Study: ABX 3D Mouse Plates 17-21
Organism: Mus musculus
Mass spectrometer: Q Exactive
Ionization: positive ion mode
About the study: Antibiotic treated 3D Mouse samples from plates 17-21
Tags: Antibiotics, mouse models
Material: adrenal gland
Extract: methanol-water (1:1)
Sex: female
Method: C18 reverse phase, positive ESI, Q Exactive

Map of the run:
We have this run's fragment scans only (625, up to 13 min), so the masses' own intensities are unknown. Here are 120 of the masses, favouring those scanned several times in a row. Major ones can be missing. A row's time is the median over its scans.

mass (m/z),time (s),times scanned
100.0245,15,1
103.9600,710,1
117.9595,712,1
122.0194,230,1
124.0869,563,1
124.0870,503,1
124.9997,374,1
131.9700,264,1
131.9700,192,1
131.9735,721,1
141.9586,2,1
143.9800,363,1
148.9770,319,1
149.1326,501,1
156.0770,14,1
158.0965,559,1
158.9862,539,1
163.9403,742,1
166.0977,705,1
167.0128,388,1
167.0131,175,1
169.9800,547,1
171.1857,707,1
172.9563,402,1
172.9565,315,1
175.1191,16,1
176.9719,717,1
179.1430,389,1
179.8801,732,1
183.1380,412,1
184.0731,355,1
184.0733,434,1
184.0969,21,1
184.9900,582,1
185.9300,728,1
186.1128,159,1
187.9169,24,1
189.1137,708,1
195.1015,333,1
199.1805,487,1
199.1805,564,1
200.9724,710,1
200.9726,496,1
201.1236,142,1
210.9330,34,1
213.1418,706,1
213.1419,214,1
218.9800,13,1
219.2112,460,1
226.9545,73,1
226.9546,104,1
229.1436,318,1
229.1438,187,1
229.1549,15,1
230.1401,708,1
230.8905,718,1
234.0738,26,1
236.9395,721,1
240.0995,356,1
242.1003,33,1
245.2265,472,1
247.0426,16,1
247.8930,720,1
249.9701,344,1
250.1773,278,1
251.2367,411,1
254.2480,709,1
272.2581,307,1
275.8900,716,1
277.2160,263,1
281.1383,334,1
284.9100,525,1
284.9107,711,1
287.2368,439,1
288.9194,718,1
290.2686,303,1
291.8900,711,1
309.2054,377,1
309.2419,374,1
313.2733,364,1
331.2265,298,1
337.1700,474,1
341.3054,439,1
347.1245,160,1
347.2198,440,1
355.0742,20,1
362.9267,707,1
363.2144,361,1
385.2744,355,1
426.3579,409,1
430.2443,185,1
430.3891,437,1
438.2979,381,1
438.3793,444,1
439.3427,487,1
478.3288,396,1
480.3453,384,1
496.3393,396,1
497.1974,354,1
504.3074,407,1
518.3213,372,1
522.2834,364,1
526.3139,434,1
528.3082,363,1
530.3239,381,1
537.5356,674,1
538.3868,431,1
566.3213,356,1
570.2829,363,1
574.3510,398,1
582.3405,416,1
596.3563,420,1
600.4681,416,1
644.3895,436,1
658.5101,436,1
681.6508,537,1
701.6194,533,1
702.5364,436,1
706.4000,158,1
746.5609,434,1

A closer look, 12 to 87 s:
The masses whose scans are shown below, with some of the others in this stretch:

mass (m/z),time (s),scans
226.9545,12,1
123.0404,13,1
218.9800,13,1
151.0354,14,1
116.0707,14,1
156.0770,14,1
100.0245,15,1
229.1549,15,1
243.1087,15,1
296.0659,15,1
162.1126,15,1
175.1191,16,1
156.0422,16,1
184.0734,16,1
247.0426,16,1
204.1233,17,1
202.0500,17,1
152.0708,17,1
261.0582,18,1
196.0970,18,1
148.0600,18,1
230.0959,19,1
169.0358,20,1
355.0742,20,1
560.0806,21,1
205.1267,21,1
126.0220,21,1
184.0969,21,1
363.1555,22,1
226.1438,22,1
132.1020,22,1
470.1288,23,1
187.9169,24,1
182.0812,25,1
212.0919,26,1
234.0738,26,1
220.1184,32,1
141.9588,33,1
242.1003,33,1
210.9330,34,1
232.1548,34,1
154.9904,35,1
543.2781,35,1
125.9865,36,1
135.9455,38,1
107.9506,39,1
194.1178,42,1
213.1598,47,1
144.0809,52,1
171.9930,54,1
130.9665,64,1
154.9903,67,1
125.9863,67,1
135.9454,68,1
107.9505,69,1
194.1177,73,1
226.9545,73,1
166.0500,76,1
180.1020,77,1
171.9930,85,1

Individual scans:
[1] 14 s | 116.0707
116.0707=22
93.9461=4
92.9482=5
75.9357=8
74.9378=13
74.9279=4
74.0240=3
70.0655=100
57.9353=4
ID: The ion is C5H10NO2+. Likely class: Carboxylic acids and derivatives. Possibly formed in the source.

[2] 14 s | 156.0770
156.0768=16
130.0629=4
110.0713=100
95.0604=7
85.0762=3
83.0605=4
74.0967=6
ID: Fragment formulas: 110.0713 C5H8N3+, 95.0604 C5H7N2+. The ion is C6H10N3O2+. Likely class: Carboxylic acids and derivatives.

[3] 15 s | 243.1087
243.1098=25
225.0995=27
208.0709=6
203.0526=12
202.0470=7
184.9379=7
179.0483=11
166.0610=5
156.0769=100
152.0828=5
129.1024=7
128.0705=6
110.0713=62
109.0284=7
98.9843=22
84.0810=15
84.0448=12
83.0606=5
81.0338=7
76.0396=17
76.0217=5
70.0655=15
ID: Assigned product ions: 156.0769 C6H10N3O2+, 110.0713 C5H8N3+, 76.0396 C2H6NO2+. The ion is C9H15N4O4+. Likely class: Carboxylic acids and derivatives.

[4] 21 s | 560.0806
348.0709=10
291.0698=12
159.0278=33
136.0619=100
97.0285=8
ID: Peaks explained: 136.0619 C5H6N5+, 97.0285 C5H5O2+. [M+H]+ of C15H23N5O14P2: Adenosine 5'-diphosphoribose, Nc1ncnc2c1ncn2C1OC(COP(=O)(O)OP(=O)(O)OCC(O)C(O)C(O)C=O)C(O)C1O, or an isomer much like it. Likely class: Purine nucleotides.
Structure candidates for C15H23N5O14P2 [M+H]+, most likely first: Adenosine 5'-diphosphoribose, Nc1ncnc2c1ncn2C1OC(COP(=O)(O)OP(=O)(O)OCC2OC(O)C(O)C2O)C(O)C1O (13%); something else (87%)

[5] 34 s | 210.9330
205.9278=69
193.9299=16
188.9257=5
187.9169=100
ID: Likely inorganic or metal-containing ion.

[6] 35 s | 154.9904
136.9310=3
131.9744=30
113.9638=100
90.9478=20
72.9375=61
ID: Likely inorganic or metal-containing ion.

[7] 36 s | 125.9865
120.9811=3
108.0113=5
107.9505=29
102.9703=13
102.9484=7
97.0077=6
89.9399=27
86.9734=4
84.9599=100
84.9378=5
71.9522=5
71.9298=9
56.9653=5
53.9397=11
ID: Likely inorganic or metal-containing ion.

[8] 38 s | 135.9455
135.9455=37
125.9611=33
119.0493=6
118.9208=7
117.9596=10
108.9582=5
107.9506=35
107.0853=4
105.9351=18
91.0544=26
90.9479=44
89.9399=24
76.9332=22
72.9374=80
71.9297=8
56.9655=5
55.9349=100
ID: Likely inorganic or metal-containing ion.

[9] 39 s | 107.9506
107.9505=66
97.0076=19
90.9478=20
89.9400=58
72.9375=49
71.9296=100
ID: Likely inorganic or metal-containing ion.

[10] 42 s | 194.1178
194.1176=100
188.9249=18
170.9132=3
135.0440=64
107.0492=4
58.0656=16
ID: Precursor loses C3H9N to 135.0440. Fragment formulas: 135.0440 C8H7O2+, 58.0656 C3H8N+. Ion C11H16NO2+, likely [M]+ of C11H16NO2; structure open. Likely class: Benzene and substituted derivatives.
Structure candidates for C11H16NO2 [M]+, most likely first: (4-carboxyphenyl)methyl-trimethylazanium, C[N+](C)(C)Cc1ccc(C(=O)O)cc1 (52%); (3-carboxyphenyl)methyl-trimethylazanium, C[N+](C)(C)Cc1cccc(C(=O)O)c1 (3%); something else (45%)

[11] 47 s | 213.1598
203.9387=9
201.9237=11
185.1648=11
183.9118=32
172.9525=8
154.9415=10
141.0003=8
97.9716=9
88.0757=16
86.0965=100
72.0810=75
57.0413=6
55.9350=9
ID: The ion is C11H21N2O2+.

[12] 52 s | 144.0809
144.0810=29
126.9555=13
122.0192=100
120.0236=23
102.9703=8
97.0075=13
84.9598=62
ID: Likely inorganic or metal-containing ion. This scan alone may not settle the call.

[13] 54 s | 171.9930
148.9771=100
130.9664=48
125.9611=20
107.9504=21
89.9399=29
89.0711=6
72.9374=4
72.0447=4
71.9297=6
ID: Likely inorganic or metal-containing ion.

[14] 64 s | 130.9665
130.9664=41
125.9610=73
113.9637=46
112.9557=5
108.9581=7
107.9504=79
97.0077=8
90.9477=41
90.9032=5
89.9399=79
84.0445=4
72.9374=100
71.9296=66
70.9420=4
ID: Likely inorganic or metal-containing ion.

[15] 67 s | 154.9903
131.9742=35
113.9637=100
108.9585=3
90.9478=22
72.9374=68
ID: Likely inorganic or metal-containing ion.

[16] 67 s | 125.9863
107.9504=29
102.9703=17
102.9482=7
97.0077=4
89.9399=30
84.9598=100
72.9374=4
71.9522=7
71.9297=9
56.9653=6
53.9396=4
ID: Likely inorganic or metal-containing ion.

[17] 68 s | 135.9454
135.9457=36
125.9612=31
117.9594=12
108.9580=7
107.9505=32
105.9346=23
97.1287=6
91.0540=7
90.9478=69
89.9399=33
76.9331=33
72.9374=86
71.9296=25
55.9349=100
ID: Likely inorganic or metal-containing ion.

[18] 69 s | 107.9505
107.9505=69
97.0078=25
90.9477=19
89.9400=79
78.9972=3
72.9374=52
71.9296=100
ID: Likely inorganic or metal-containing ion.

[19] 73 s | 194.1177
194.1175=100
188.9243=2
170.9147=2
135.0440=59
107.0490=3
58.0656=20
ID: Precursor loses C3H9N to 135.0440. Assigned product ions: 135.0440 C8H7O2+, 107.0490 C7H7O+, 58.0656 C3H8N+. [M]+ of C11H16NO2; best candidate, uncertain: (4-carboxyphenyl)methyl-trimethylazanium, C[N+](C)(C)Cc1ccc(C(=O)O)cc1.
Structure candidates for C11H16NO2 [M]+, most likely first: (4-carboxyphenyl)methyl-trimethylazanium, C[N+](C)(C)Cc1ccc(C(=O)O)cc1 (58%); (3-carboxyphenyl)methyl-trimethylazanium, C[N+](C)(C)Cc1cccc(C(=O)O)c1 (6%); something else (36%)

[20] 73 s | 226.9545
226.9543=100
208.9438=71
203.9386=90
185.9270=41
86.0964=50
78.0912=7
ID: Likely salt cluster ion.

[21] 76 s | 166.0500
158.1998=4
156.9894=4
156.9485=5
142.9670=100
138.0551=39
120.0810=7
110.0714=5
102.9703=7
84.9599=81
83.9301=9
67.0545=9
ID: Precursor loses CO to 138.0551. Ion formula probably C8H8NO3+. This spectrum alone may not be enough to confirm it. Much of the strong signal is not assigned to this ion.

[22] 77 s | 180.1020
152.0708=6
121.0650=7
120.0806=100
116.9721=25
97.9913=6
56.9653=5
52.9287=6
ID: Precursor loses C2H4O2 to 120.0806. Peaks explained: 121.0650 C8H9O+, 120.0806 C8H10N+. [M+H]+ of C10H13NO2; best candidate, uncertain: Methyl l-phenylalaninate, COC(=O)C(N)Cc1ccccc1.
Structure candidates for C10H13NO2 [M+H]+, most likely first: Methyl l-phenylalaninate, COC(=O)C(N)Cc1ccccc1 (60%); something else (40%)

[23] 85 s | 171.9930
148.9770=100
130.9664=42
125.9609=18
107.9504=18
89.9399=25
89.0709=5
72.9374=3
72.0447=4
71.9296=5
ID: Likely inorganic or metal-containing ion.

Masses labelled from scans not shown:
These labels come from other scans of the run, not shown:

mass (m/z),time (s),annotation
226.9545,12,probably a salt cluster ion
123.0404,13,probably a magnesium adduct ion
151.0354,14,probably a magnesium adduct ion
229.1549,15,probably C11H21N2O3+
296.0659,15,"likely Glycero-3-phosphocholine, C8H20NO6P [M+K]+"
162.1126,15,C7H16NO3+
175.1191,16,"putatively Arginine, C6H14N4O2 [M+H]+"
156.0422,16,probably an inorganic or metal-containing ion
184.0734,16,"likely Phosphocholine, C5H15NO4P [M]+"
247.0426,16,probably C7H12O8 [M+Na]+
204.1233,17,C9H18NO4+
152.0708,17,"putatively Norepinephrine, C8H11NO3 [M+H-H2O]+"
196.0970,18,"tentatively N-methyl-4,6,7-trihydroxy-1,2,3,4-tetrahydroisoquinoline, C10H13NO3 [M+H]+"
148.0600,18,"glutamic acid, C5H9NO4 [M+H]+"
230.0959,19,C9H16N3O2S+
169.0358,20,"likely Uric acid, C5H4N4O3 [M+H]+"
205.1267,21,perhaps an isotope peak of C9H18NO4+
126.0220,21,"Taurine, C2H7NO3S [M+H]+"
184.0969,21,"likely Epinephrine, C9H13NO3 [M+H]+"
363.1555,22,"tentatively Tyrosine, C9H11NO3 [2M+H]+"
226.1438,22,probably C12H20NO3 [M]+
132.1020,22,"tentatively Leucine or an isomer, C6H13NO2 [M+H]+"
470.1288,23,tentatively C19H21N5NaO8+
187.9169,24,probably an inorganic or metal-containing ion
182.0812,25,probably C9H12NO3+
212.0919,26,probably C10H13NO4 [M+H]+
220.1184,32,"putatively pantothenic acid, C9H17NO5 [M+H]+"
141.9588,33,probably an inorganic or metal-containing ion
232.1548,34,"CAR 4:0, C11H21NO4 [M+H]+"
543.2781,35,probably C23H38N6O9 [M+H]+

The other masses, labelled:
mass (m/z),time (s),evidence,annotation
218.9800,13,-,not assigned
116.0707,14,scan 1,C5H10NO2+
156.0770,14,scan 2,C6H10N3O2+
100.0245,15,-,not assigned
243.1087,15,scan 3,C9H15N4O4+
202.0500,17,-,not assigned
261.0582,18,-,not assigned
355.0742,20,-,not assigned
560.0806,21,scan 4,"Adenosine 5'-diphosphoribose or an isomer, C15H23N5O14P2 [M+H]+"
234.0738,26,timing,probably [M+Na]+ of the molecule that gives 212.0919 (C10H13NO4)
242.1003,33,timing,probably [M+Na]+ of the molecule that gives 220.1184 (putatively pantothenic acid)
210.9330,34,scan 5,probably an inorganic or metal-containing ion
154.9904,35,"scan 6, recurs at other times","probably an inorganic or metal-containing ion (perhaps background, or a peak's tail)"
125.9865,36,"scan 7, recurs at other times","probably an inorganic or metal-containing ion (perhaps background, or a peak's tail)"
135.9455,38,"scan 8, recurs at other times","probably an inorganic or metal-containing ion (perhaps background, or a peak's tail)"
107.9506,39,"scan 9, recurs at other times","probably an inorganic or metal-containing ion (perhaps background, or a peak's tail)"
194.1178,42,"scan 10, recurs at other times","probably C11H16NO2 [M]+ (perhaps background, or a peak's tail)"
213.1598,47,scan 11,C11H21N2O2+
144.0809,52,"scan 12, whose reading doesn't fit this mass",not assigned
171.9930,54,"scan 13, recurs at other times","probably an inorganic or metal-containing ion (perhaps background, or a peak's tail)"
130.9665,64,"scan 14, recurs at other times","probably an inorganic or metal-containing ion (perhaps background, or a peak's tail)"
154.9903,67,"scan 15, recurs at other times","probably an inorganic or metal-containing ion (perhaps background, or a peak's tail)"
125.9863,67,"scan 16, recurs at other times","probably an inorganic or metal-containing ion (perhaps background, or a peak's tail)"
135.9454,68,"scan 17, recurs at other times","probably an inorganic or metal-containing ion (perhaps background, or a peak's tail)"
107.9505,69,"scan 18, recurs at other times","probably an inorganic or metal-containing ion (perhaps background, or a peak's tail)"
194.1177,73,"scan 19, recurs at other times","tentatively (4-carboxyphenyl)methyl-trimethylazanium, C11H16NO2 [M]+, usually a lab contaminant (perhaps background, or a peak's tail)"
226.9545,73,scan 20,probably a salt cluster ion
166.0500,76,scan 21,tentatively C8H8NO3+ (the spectrum may be mixed)
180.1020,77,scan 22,"tentatively Methyl l-phenylalaninate, C10H13NO2 [M+H]+"
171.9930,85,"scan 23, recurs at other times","probably an inorganic or metal-containing ion (perhaps background, or a peak's tail)"

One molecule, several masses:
- At 26 s, 2 masses probably come from one molecule, C10H13NO4: 212.0919 [M+H]+ and 234.0738 [M+Na]+.
- At 32 s, 2 masses probably come from one molecule, putatively pantothenic acid (C9H17NO5): 220.1184 [M+H]+ and 242.1003 [M+Na]+.